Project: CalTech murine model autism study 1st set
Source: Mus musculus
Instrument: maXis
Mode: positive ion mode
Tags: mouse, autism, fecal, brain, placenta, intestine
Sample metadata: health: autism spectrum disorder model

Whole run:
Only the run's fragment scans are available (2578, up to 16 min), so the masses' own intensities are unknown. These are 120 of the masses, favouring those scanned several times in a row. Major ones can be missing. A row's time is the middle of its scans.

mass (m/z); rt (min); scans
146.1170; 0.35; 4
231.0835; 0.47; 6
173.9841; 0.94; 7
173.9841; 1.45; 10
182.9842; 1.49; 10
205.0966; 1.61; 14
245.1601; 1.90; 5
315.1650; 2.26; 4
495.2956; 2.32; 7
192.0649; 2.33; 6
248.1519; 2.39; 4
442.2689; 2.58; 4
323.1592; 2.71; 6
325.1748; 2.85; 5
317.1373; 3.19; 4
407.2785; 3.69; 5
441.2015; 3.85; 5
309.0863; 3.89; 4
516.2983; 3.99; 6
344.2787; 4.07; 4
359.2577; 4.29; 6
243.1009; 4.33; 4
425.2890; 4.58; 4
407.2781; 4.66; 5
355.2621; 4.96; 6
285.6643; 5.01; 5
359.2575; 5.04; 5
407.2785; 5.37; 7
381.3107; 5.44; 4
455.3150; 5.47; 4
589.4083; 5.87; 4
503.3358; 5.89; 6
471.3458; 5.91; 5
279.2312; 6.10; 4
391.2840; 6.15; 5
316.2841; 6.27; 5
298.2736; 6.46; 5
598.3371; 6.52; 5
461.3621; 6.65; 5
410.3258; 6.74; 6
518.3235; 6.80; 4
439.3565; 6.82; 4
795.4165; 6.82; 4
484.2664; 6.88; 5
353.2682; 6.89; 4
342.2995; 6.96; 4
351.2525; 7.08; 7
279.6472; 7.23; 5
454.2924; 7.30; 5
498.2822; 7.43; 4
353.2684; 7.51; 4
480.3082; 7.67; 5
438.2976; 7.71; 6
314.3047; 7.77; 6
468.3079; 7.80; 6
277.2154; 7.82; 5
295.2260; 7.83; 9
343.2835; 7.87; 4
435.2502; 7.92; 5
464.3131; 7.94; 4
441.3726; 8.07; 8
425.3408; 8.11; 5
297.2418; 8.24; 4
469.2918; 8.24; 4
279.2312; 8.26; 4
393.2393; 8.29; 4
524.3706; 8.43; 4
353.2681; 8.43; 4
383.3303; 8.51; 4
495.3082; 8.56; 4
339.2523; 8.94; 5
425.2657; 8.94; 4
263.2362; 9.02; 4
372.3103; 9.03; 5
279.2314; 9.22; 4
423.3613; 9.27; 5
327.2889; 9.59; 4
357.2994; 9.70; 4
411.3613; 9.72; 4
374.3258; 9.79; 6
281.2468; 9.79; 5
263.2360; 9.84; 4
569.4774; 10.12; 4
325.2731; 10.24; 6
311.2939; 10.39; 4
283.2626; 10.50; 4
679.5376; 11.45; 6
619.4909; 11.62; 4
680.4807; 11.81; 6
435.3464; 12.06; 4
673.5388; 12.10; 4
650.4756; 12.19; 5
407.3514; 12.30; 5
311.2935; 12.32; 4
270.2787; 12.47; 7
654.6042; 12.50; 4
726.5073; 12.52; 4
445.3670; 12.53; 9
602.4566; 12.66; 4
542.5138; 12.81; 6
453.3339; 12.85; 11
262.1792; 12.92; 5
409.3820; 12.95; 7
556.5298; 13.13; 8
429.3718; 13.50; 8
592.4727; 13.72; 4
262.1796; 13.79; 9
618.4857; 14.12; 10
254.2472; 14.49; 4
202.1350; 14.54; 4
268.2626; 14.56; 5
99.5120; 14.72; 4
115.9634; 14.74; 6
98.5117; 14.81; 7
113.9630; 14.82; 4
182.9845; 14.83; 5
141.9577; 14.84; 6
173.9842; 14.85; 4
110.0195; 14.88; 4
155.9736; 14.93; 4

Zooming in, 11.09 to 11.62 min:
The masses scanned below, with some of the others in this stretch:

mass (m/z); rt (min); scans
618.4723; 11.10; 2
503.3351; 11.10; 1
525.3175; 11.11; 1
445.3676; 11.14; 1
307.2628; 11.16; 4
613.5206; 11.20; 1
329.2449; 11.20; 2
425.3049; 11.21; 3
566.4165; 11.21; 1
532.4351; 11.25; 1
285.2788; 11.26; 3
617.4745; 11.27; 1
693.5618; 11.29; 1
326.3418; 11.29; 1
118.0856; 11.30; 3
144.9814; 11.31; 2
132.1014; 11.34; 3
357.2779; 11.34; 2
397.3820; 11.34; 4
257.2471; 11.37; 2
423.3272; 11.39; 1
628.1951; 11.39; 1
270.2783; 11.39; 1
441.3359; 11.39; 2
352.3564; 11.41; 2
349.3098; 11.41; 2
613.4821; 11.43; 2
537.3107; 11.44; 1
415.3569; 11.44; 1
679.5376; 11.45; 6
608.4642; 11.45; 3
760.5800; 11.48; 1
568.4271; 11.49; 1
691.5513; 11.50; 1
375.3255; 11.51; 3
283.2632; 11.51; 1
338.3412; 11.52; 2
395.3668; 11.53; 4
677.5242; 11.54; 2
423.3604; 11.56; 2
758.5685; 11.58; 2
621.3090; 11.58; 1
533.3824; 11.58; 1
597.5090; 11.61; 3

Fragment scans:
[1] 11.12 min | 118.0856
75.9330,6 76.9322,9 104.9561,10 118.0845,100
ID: Ion formula probably C5H12NO2+. A better scan would help confirm this.

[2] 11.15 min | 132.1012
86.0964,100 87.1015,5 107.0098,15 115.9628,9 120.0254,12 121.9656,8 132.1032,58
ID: Formula candidates: C6H14NO2+ 0.31. Neutral losses: CH2O2 to 86.0964. By mass alone: 86.0964 C5H12N+. Possible markers: 86.0964 (leucine or isoleucine immonium).

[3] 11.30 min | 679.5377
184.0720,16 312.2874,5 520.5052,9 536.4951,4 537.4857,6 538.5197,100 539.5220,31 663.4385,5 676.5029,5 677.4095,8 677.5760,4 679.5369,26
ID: Ion formula probably C36H76N2O7P+. Estimated probability 0.59.
Peak formulas, by exact mass: 679.5369 C36H76N2O7P+ precursor; 537.4857 C34H65O4+; 520.5052 C34H66NO2+; 312.2874 C19H38NO2+; 184.0720 C5H15NO4P+

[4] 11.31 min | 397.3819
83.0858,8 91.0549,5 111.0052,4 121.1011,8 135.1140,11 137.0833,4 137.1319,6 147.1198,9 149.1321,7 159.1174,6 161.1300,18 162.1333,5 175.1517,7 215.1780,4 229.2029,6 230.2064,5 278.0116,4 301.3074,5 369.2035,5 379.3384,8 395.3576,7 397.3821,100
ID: Ion formula probably C29H49+.

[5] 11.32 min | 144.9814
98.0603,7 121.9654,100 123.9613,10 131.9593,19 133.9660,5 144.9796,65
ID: Reads as inorganic or metal-containing ion. Estimated probability 0.80.

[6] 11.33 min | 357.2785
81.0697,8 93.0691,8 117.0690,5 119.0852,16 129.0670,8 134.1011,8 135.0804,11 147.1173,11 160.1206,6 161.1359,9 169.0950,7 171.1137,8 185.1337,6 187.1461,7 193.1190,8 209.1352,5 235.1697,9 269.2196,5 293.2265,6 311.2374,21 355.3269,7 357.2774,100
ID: Ion formula probably C24H37O2+.

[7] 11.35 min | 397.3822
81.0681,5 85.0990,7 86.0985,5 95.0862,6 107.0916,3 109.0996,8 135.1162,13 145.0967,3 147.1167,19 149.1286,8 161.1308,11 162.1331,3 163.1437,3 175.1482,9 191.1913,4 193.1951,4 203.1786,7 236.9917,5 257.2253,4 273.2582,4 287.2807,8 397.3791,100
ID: Composition C29H49+; not identified further.

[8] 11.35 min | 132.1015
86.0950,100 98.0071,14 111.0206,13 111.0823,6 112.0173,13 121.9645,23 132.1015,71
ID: Composition C6H14NO2+; not identified further. A better scan would help confirm this.

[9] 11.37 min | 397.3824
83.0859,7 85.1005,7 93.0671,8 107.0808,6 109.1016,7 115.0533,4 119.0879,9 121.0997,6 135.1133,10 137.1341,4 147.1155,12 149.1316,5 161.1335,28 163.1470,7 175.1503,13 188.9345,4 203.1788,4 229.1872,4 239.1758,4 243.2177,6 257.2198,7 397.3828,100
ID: Composition C29H49+; not identified further. A better scan would help confirm this.

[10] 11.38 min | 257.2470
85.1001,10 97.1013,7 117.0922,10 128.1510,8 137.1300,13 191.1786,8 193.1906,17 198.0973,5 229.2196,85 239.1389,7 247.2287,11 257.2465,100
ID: Ion formula probably C16H33O2+.

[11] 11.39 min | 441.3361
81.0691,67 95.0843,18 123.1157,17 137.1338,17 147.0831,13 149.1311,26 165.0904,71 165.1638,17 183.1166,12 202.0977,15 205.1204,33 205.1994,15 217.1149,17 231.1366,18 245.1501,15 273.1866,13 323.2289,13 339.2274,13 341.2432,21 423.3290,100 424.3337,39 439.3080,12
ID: C29H45O3+; most likely C29H44O3 as [M+H]+. No structure assigned.

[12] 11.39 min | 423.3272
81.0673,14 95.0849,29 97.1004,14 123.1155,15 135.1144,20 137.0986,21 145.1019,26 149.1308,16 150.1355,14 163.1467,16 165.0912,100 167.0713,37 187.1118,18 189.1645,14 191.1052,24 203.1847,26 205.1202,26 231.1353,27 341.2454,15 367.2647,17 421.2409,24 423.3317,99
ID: Neutral losses: C4H8 to 367.2647. By mass alone: 97.1004 C7H13+, 95.0849 C7H11+.

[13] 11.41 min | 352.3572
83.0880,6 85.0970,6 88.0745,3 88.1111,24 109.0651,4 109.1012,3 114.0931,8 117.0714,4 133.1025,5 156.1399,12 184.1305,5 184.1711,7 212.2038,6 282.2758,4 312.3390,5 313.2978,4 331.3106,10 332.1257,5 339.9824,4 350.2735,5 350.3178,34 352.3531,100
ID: By mass alone: 109.1012 C8H13+, 88.1111 C5H14N+.

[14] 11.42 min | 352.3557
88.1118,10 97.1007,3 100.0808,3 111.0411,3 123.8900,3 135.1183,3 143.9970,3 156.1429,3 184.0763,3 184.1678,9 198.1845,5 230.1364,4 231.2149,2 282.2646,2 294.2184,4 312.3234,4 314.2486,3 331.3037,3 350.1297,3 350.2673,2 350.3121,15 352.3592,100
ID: By mass alone: 97.1007 C7H13+, 88.1118 C5H14N+.

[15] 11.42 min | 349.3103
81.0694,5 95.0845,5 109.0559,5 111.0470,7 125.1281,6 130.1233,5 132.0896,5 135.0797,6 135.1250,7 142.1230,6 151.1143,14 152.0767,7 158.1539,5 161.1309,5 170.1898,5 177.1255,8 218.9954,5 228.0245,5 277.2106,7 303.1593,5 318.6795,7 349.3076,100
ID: Ion formula probably C23H41O2+. A better scan would help confirm this.

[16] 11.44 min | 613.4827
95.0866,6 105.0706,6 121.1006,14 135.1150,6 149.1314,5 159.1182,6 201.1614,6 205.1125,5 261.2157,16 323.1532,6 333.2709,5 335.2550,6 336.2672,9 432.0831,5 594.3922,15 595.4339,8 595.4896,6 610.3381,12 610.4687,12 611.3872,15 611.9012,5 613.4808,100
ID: Composition C39H65O5+; not identified further. A better scan would help confirm this.

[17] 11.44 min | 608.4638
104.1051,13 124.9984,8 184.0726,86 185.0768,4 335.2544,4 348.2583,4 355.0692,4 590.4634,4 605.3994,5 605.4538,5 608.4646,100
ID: lysophosphatidylcholine; LPC 24:0; C32H66NO7P; [M+H]+.
Peak formulas, by exact mass: 608.4646 C32H67NO7P+ precursor; 184.0726 C5H15NO4P+; 124.9984 C2H6O4P+

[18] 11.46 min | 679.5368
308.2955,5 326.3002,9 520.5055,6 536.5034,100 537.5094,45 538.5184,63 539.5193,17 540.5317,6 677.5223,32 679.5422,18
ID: Lipid PE-Cer 34:0;O3 (C36H75N2O7P, [M+H]+); chains and positions are not fixed. Estimated probability 0.93.
Peak formulas, by exact mass: 679.5422 C36H76N2O7P+ precursor; 540.5317 C34H70NO3+; 538.5184 C34H68NO3+; 536.5034 C34H66NO3+; 520.5055 C34H66NO2+

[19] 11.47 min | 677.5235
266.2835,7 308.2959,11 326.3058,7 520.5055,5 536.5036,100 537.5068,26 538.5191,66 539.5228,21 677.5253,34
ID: A weak lead: PE-Cer 34:1;O3, C36H73N2O7P, [M+H]+. Estimated probability 0.61.
Peak formulas, by exact mass: 677.5253 C36H74N2O7P+ precursor; 538.5191 C34H68NO3+; 520.5055 C34H66NO2+; 266.2835 C18H36N+

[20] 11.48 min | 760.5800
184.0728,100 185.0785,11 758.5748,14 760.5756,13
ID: phosphatidylcholine; PC 34:1; C42H82NO8P; [M+H]+.
Peak formulas, by exact mass: 760.5756 C42H83NO8P+ precursor; 184.0728 C5H15NO4P+

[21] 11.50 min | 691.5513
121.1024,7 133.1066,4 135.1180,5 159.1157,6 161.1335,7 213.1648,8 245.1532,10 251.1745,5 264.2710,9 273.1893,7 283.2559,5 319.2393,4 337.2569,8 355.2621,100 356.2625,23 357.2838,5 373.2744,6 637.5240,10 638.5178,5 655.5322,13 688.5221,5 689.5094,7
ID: Ion formula probably C42H75O7+. A better scan would help confirm this. Estimated probability 0.83.
Peak formulas, by exact mass: 355.2621 C24H35O2+; 337.2569 C17H37O6+; 245.1532 C16H21O2+; 159.1157 C12H15+

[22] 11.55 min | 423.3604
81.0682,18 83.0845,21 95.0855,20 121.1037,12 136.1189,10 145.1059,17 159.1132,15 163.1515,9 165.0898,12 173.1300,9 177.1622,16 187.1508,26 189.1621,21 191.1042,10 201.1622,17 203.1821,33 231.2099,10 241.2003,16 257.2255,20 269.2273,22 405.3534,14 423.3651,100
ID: By mass alone: 95.0855 C7H11+.

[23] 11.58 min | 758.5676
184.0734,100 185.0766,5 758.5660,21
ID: [M+H]+ of PC 34:2, C42H80NO8P (rule-based lipid annotation).
Peak formulas, by exact mass: 758.5660 C42H81NO8P+ precursor; 184.0734 C5H15NO4P+

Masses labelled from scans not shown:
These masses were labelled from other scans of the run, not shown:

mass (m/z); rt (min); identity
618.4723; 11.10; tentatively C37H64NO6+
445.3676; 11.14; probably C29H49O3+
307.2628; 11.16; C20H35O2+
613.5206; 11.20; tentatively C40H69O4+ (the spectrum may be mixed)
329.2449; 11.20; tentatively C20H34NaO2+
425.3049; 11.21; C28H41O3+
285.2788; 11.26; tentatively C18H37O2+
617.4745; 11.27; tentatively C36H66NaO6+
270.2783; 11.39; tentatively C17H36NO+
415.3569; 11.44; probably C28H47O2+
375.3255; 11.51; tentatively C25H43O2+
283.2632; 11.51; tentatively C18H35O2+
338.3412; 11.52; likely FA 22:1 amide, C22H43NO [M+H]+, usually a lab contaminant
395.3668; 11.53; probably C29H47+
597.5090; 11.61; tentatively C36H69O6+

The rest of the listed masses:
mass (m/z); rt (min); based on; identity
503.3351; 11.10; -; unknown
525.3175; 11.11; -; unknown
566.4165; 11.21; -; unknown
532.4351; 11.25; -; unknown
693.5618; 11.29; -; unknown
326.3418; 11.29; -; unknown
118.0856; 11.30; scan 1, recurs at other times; tentatively C5H12NO2+ (perhaps background, or a peak's tail)
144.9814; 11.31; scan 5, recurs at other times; probably an inorganic or metal-containing ion (perhaps background, or a peak's tail)
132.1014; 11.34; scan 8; probably C6H14NO2+
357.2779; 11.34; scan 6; tentatively C24H37O2+
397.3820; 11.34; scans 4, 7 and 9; tentatively C29H49+
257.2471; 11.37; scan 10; tentatively C16H33O2+
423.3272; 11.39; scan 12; unknown
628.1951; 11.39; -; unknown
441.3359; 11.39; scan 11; probably C29H44O3 [M+H]+
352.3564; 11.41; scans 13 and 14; unknown
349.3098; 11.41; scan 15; tentatively C23H41O2+
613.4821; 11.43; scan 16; probably C39H65O5+
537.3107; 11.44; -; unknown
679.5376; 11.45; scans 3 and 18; PE-Cer 34:0;O3, C36H75N2O7P [M+H]+
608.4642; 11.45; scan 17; LPC 24:0, C32H66NO7P [M+H]+
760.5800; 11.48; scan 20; PC 34:1, C42H82NO8P [M+H]+
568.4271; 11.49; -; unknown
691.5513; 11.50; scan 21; tentatively C42H75O7+
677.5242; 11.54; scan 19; tentatively PE-Cer 34:1;O3, C36H73N2O7P [M+H]+
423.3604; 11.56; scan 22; unknown
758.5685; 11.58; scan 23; PC 34:2, C42H80NO8P [M+H]+
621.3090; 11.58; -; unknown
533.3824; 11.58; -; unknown